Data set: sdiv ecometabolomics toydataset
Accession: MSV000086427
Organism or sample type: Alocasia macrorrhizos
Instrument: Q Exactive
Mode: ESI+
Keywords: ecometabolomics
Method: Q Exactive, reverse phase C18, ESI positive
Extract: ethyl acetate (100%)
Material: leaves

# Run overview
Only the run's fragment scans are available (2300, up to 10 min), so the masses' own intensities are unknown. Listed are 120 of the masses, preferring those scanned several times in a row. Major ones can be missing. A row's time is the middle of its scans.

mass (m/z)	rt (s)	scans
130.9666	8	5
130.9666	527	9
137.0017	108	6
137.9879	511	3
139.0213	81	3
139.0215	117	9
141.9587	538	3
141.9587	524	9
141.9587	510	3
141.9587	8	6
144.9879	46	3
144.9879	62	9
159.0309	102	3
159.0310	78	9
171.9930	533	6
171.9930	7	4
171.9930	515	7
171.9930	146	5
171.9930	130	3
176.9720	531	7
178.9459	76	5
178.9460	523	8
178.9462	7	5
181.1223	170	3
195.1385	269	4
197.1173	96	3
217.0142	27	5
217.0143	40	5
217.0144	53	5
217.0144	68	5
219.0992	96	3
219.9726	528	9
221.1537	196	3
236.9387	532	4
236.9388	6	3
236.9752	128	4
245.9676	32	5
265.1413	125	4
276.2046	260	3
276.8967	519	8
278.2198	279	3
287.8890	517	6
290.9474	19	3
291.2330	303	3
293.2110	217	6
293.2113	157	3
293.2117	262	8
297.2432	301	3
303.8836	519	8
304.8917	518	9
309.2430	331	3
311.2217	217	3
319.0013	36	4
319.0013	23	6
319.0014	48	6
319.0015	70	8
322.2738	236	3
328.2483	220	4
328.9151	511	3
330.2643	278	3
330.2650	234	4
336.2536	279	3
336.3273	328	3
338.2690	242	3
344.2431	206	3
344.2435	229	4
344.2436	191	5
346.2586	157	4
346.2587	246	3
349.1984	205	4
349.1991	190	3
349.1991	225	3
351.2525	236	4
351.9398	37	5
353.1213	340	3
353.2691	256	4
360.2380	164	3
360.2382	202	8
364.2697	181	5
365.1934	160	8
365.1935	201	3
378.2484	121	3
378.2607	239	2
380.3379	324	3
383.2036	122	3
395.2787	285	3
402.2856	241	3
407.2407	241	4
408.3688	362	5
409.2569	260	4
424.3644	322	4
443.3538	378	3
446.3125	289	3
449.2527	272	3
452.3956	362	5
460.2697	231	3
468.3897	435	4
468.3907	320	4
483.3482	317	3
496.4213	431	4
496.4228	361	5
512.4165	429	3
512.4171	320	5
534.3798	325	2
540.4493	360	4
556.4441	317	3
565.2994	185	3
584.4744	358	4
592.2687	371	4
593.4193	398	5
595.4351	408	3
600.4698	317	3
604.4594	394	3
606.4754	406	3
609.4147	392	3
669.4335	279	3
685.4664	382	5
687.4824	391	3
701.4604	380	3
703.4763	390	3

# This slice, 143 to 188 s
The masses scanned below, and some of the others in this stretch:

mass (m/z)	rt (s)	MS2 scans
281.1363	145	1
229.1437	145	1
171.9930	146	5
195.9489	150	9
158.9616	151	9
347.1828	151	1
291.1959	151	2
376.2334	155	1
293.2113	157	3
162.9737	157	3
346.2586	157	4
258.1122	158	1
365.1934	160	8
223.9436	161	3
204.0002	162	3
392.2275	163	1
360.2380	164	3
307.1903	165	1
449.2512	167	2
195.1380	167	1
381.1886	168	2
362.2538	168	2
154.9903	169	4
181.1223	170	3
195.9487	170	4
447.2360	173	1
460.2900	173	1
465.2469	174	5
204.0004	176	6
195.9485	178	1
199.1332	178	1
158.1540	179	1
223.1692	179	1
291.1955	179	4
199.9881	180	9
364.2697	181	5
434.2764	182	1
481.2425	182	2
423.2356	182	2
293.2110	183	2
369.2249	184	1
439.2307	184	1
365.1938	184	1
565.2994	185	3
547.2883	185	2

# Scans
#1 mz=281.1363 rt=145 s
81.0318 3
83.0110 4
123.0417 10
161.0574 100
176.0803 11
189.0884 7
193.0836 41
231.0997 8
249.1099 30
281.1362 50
Tentative formulas, best first: C13H22NaO5+, score 0.10. Mass differences fit CH4O to 249.1099.

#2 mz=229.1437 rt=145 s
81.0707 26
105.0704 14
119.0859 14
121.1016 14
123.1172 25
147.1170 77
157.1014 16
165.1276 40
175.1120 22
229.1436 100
C12H20O4, seen as [M+H]+: FA 12:2;O2. Only the carbons, unsaturation and extra oxygens of the chain are known. (fatty acid).
Peak formulas, by exact mass: 81.0707: C6H9+ | 105.0704: C8H9+ | 119.0859: C9H11+ | 121.1016: C9H13+ | 123.1172: C9H15+ | 147.1170: C11H15+ | 157.1014: C12H13+ | 165.1276: C11H17O+ | 175.1120: C12H15O+ | 229.1436: C12H21O4+ precursor

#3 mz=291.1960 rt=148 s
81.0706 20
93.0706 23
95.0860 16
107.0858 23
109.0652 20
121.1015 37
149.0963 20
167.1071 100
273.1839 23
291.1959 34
Ion formula C18H27O3+; adduct and structure open.
Peak formulas, by exact mass: 81.0706: C6H9+ | 93.0706: C7H9+ | 95.0860: C7H11+ | 107.0858: C8H11+ | 109.0652: C7H9O+ | 121.1015: C9H13+ | 149.0963: C10H13O+ | 167.1071: C10H15O2+ | 273.1839: C18H25O2+ | 291.1959: C18H27O3+ precursor

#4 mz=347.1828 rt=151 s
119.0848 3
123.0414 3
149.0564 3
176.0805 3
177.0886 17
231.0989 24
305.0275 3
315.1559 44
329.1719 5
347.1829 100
Ion C18H28NaO5+, likely [M+Na]+ of C18H28O5; structure open.
Peak formulas, by exact mass: 123.0414: C5H8NaO2+ | 177.0886: C9H14NaO2+ | 231.0989: C12H16NaO3+ | 315.1559: C17H24NaO4+ | 329.1719: C18H26NaO4+ | 347.1829: C18H28NaO5+ precursor

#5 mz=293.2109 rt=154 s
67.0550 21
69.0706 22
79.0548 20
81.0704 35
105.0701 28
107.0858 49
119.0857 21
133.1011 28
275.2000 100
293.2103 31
Ion formula C18H29O3+; adduct and structure open. Class: Fatty Acyls.
Peak formulas, by exact mass: 67.0550: C5H7+ | 69.0706: C5H9+ | 79.0548: C6H7+ | 81.0704: C6H9+ | 105.0701: C8H9+ | 107.0858: C8H11+ | 119.0857: C9H11+ | 133.1011: C10H13+ | 275.2000: C18H27O2+ | 293.2103: C18H29O3+ precursor

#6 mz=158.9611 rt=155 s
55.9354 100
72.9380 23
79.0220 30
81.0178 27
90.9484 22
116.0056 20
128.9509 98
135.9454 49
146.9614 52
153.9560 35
Likely inorganic or metal-containing ion.

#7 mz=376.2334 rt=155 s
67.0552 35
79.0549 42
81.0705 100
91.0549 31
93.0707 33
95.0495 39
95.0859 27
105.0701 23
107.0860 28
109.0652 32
Ion C18H34NO7+, likely [M+NH4]+ of C18H30O7; structure open.
Peak formulas, by exact mass: 67.0552: C5H7+ | 79.0549: C6H7+ | 81.0705: C6H9+ | 91.0549: C7H7+ | 93.0707: C7H9+ | 95.0495: C6H7O+ | 95.0859: C7H11+ | 105.0701: C8H9+ | 107.0860: C8H11+ | 109.0652: C7H9O+

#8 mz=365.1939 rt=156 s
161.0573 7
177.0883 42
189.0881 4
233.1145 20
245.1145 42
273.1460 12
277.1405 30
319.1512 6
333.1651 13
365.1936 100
Ion C18H30NaO6+, likely [M+Na]+ of C18H30O6; structure open. A better scan would help confirm this.
Peak formulas, by exact mass: 161.0573: C8H10NaO2+ | 177.0883: C9H14NaO2+ | 189.0881: C10H14NaO2+ | 233.1145: C12H18NaO3+ | 245.1145: C13H18NaO3+ | 273.1460: C15H22NaO3+ | 277.1405: C14H22NaO4+ | 319.1512: C16H24NaO5+ | 365.1936: C18H30NaO6+ precursor

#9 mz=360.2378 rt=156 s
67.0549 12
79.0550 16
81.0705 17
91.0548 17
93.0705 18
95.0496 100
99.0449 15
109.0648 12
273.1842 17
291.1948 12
Elutes with scan 8, and together they fit one molecule, C18H30O6, as [M+Na]+ there and [M+NH4]+ here. That would make the ion C18H34NO6+.
Peak formulas, by exact mass: 67.0549: C5H7+ | 79.0550: C6H7+ | 81.0705: C6H9+ | 91.0548: C7H7+ | 93.0705: C7H9+ | 95.0496: C6H7O+ | 99.0449: C5H7O2+ | 109.0648: C7H9O+

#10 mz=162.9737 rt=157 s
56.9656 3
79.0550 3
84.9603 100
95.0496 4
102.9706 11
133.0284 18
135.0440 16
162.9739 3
Likely calcium adduct ion: CaC3H7O3S+.

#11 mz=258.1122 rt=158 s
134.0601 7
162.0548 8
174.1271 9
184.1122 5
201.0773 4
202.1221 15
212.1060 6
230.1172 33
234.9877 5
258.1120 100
Ion formula C15H16NO3+; adduct and structure open.
Peak formulas, by exact mass: 134.0601: C8H8NO+ | 162.0548: C9H8NO2+ | 174.1271: C12H16N+ | 184.1122: C13H14N+ | 202.1221: C13H16NO+ | 230.1172: C14H16NO2+ | 258.1120: C15H16NO3+ precursor

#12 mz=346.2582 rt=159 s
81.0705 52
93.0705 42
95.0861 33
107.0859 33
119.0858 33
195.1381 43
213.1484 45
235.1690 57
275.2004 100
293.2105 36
A weak lead: FA 18:2;O3, C18H32O5, [M+NH4]+.
Peak formulas, by exact mass: 81.0705: C6H9+ | 93.0705: C7H9+ | 95.0861: C7H11+ | 107.0859: C8H11+ | 119.0858: C9H11+ | 213.1484: C12H21O3+ | 235.1690: C15H23O2+ | 275.2004: C18H27O2+ | 293.2105: C18H29O3+

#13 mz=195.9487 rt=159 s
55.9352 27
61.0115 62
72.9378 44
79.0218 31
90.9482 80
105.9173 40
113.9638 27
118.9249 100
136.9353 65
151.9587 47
Likely inorganic or metal-containing ion.

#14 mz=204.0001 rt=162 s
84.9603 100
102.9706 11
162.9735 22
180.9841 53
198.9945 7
Likely inorganic or metal-containing ion.

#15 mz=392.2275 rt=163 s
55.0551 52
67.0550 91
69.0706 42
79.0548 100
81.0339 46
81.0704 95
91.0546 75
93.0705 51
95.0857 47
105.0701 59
Ion C18H34NO8+, likely [M+NH4]+ of C18H30O8; structure open.
Peak formulas, by exact mass: 55.0551: C4H7+ | 67.0550: C5H7+ | 69.0706: C5H9+ | 79.0548: C6H7+ | 81.0339: C5H5O+ | 81.0704: C6H9+ | 91.0546: C7H7+ | 93.0705: C7H9+ | 95.0857: C7H11+ | 105.0701: C8H9+

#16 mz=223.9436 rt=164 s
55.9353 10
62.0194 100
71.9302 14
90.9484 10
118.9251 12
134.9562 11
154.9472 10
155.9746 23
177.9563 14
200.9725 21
Likely inorganic or metal-containing ion.

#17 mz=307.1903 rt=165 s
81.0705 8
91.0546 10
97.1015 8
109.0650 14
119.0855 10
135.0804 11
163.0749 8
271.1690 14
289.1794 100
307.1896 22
A weak lead: FA 18:5;O2, C18H26O4, [M+H]+.
Peak formulas, by exact mass: 81.0705: C6H9+ | 91.0546: C7H7+ | 97.1015: C7H13+ | 109.0650: C7H9O+ | 119.0855: C9H11+ | 135.0804: C9H11O+ | 163.0749: C10H11O2+ | 271.1690: C18H23O2+ | 289.1794: C18H25O3+ | 307.1896: C18H27O4+ precursor

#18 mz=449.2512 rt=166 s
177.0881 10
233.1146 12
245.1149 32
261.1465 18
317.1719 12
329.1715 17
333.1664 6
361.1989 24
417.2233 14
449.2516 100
Ion C23H38NaO7+, likely [M+Na]+ of C23H38O7; structure open.
Peak formulas, by exact mass: 177.0881: C9H14NaO2+ | 233.1146: C12H18NaO3+ | 245.1149: C13H18NaO3+ | 261.1465: C14H22NaO3+ | 317.1719: C17H26NaO4+ | 329.1715: C18H26NaO4+ | 333.1664: C17H26NaO5+ | 361.1989: C19H30NaO5+ | 417.2233: C22H34NaO6+ | 449.2516: C23H38NaO7+ precursor

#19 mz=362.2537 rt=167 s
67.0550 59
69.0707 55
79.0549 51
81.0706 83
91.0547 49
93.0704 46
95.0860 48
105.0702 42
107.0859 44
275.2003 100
Ion formula C18H36NO6+; adduct and structure open. Class: Fatty Acyls.
Peak formulas, by exact mass: 67.0550: C5H7+ | 69.0707: C5H9+ | 79.0549: C6H7+ | 81.0706: C6H9+ | 91.0547: C7H7+ | 93.0704: C7H9+ | 95.0860: C7H11+ | 105.0702: C8H9+ | 107.0859: C8H11+

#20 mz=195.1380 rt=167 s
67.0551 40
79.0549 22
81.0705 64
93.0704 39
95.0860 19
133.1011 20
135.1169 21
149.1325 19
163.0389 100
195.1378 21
Ion formula C12H19O2+; adduct and structure open.
Peak formulas, by exact mass: 67.0551: C5H7+ | 79.0549: C6H7+ | 81.0705: C6H9+ | 93.0704: C7H9+ | 95.0860: C7H11+ | 133.1011: C10H13+ | 135.1169: C10H15+ | 149.1325: C11H17+ | 195.1378: C12H19O2+ precursor

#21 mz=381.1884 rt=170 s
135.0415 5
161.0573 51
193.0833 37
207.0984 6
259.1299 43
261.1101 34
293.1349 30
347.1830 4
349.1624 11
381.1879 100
Ion C18H30NaO7+, likely [M+Na]+ of C18H30O7; structure open. A better scan would help confirm this.
Peak formulas, by exact mass: 135.0415: C6H8NaO2+ | 161.0573: C8H10NaO2+ | 193.0833: C9H14NaO3+ | 207.0984: C10H16NaO3+ | 259.1299: C14H20NaO3+ | 261.1101: C13H18NaO4+ | 293.1349: C14H22NaO5+ | 349.1624: C17H26NaO6+ | 381.1879: C18H30NaO7+ precursor

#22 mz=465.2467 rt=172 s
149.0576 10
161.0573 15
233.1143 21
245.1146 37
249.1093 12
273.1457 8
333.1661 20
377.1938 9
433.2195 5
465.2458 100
Mass differences fit CH4O to 433.2195.

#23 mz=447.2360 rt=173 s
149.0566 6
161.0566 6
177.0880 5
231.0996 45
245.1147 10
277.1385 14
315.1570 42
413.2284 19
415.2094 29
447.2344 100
Tentative formulas, best first: C20H35N2O9+, score 0.09. Mass differences fit CH4O to 415.2094.

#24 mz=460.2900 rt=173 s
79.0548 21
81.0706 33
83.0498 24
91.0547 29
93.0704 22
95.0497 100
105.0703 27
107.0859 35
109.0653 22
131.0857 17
Ion C23H42NO8+, likely [M+NH4]+ of C23H38O8; structure open.
Peak formulas, by exact mass: 79.0548: C6H7+ | 81.0706: C6H9+ | 83.0498: C5H7O+ | 91.0547: C7H7+ | 93.0704: C7H9+ | 95.0497: C6H7O+ | 105.0703: C8H9+ | 107.0859: C8H11+ | 109.0653: C7H9O+ | 131.0857: C10H11+

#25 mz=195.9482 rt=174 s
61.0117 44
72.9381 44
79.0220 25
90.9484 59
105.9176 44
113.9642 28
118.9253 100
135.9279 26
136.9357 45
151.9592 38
Likely inorganic or metal-containing ion.

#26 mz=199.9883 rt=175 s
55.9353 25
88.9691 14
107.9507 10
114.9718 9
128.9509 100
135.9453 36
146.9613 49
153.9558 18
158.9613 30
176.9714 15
Likely inorganic or metal-containing ion.

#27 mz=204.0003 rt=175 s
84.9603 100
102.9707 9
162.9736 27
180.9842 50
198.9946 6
Likely inorganic or metal-containing ion.

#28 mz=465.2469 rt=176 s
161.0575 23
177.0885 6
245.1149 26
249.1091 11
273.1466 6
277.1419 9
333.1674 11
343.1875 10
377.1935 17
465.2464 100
Elutes with scan 24, and the two masses fit one molecule, C23H38O8, as [M+NH4]+ there and [M+Na]+ here. Going by this scan only: Best ion formula, uncertain: C25H37O8+. A better scan would help confirm this.

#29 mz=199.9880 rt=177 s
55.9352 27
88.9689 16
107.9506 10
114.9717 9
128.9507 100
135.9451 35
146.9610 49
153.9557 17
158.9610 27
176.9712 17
Likely inorganic or metal-containing ion.

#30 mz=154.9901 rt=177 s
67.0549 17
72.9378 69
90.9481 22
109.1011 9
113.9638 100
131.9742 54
Likely inorganic or metal-containing ion.

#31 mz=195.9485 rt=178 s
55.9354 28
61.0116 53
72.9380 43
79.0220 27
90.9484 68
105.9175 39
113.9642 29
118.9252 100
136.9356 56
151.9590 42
Likely inorganic or metal-containing ion.

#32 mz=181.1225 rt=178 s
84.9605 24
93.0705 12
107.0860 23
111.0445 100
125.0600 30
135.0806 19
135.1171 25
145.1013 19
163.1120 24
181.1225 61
Ion formula C11H17O2+; adduct and structure open.
Peak formulas, by exact mass: 93.0705: C7H9+ | 107.0860: C8H11+ | 111.0445: C6H7O2+ | 125.0600: C7H9O2+ | 135.0806: C9H11O+ | 135.1171: C10H15+ | 145.1013: C11H13+ | 163.1120: C11H15O+ | 181.1225: C11H17O2+ precursor

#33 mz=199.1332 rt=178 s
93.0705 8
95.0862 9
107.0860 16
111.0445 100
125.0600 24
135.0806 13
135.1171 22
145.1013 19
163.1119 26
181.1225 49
Ion formula C11H19O3+; adduct and structure open.
Peak formulas, by exact mass: 93.0705: C7H9+ | 95.0862: C7H11+ | 107.0860: C8H11+ | 111.0445: C6H7O2+ | 125.0600: C7H9O2+ | 135.0806: C9H11O+ | 135.1171: C10H15+ | 145.1013: C11H13+ | 163.1119: C11H15O+ | 181.1225: C11H17O2+

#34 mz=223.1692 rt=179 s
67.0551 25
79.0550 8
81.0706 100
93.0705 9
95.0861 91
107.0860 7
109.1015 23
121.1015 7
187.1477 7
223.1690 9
Ion formula C14H23O2+; adduct and structure open.
Peak formulas, by exact mass: 67.0551: C5H7+ | 79.0550: C6H7+ | 81.0706: C6H9+ | 93.0705: C7H9+ | 95.0861: C7H11+ | 107.0860: C8H11+ | 109.1015: C8H13+ | 121.1015: C9H13+ | 187.1477: C14H19+ | 223.1690: C14H23O2+ precursor

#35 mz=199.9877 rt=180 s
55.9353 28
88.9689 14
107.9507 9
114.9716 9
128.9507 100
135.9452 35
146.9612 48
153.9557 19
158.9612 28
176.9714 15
Likely inorganic or metal-containing ion.

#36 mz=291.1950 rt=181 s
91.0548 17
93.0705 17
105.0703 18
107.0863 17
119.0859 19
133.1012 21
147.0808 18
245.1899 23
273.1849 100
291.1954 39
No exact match. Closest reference: Prostaglandin A1, CCCCCC(O)C=CC1C=CC(=O)C1CCCCCCC(=O)O ([M+H-H2O]+ 319.2268), shifted by -28.0313 (-C2H4). Ion formula C18H27O3+. The link is tentative.
Peak formulas, by exact mass: 91.0548: C7H7+ | 93.0705: C7H9+ | 105.0703: C8H9+ | 107.0863: C8H11+ | 119.0859: C9H11+ | 133.1012: C10H13+ | 147.0808: C10H11O+ | 245.1899: C17H25O+ | 273.1849: C18H25O2+ | 291.1954: C18H27O3+ precursor

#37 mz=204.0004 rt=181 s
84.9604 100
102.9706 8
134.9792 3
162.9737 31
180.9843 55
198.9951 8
Likely inorganic or metal-containing ion.

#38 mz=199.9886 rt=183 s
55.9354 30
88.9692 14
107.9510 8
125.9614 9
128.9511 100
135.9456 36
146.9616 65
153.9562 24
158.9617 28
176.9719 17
Likely inorganic or metal-containing ion.

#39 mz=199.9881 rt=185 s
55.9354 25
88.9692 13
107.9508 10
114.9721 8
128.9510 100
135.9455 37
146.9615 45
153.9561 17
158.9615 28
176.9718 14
Likely inorganic or metal-containing ion.

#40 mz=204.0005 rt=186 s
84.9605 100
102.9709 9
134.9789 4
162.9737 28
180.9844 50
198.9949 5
Likely inorganic or metal-containing ion.

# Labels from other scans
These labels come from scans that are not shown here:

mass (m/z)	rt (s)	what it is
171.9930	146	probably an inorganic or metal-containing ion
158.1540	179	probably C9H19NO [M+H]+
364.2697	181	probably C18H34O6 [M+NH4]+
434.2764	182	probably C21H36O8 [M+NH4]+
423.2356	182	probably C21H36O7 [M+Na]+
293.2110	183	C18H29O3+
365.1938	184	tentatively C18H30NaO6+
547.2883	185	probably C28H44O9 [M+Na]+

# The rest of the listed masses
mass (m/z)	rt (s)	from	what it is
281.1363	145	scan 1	unknown
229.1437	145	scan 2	putatively FA 12:2;O2, C12H20O4 [M+H]+
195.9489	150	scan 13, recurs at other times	probably an inorganic or metal-containing ion (perhaps background, or a peak's tail)
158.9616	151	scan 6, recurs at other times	probably an inorganic or metal-containing ion (perhaps background, or a peak's tail)
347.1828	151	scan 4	probably C18H28O5 [M+Na]+
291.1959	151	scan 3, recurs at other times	C18H27O3+ (perhaps background, or a peak's tail)
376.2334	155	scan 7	probably C18H30O7 [M+NH4]+
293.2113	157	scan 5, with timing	probably [M+H-2H2O]+ of the molecule that gives 346.2586 (tentatively FA 18:2;O3)
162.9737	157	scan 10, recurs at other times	probably a calcium adduct ion (perhaps background, or a peak's tail)
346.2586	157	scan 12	tentatively FA 18:2;O3, C18H32O5 [M+NH4]+
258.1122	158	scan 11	C15H16NO3+
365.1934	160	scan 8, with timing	probably [M+Na]+ of the molecule that gives 360.2380 (C18H30O6)
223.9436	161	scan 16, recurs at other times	probably an inorganic or metal-containing ion (perhaps background, or a peak's tail)
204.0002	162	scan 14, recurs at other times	probably an inorganic or metal-containing ion (perhaps background, or a peak's tail)
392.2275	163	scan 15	probably C18H30O8 [M+NH4]+
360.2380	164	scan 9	probably C18H30O6 [M+NH4]+
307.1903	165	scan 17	tentatively FA 18:5;O2, C18H26O4 [M+H]+
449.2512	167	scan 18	probably C23H38O7 [M+Na]+
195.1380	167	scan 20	C12H19O2+
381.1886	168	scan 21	probably C18H30O7 [M+Na]+
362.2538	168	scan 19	C18H36NO6+
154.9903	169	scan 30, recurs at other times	probably an inorganic or metal-containing ion (perhaps background, or a peak's tail)
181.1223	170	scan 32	C11H17O2+
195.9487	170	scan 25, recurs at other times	probably an inorganic or metal-containing ion (perhaps background, or a peak's tail)
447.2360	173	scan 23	unknown
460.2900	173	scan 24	probably C23H38O8 [M+NH4]+
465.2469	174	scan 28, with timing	tentatively C25H37O8+, though it may just be [M+Na]+ of the molecule that gives 460.2900 (C23H38O8)
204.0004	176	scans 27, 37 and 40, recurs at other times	probably an inorganic or metal-containing ion (perhaps background, or a peak's tail)
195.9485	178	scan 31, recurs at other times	probably an inorganic or metal-containing ion (perhaps background, or a peak's tail)
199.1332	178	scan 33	C11H19O3+
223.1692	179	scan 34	C14H23O2+
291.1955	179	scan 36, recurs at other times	C18H27O3+ (perhaps background, or a peak's tail)
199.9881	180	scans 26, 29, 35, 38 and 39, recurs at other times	probably an inorganic or metal-containing ion (perhaps background, or a peak's tail)
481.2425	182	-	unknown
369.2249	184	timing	probably [M+Na]+ of the molecule that gives 364.2697 (C18H34O6)
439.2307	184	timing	probably [M+Na]+ of the molecule that gives 434.2764 (C21H36O8)
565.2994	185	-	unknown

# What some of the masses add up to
- At 157 s, 2 masses probably come from one molecule, tentatively FA 18:2;O3 (C18H32O5): 346.2586 [M+NH4]+ and 293.2113 [M+H-2H2O]+.
- At 164 s, 2 masses probably come from one molecule, C18H30O6: 360.2380 [M+NH4]+ and 365.1934 [M+Na]+.
- At 181 s, 2 masses probably come from one molecule, C18H34O6: 364.2697 [M+NH4]+ and 369.2249 [M+Na]+.
- At 182 s, 2 masses probably come from one molecule, C21H36O8: 434.2764 [M+NH4]+ and 439.2307 [M+Na]+.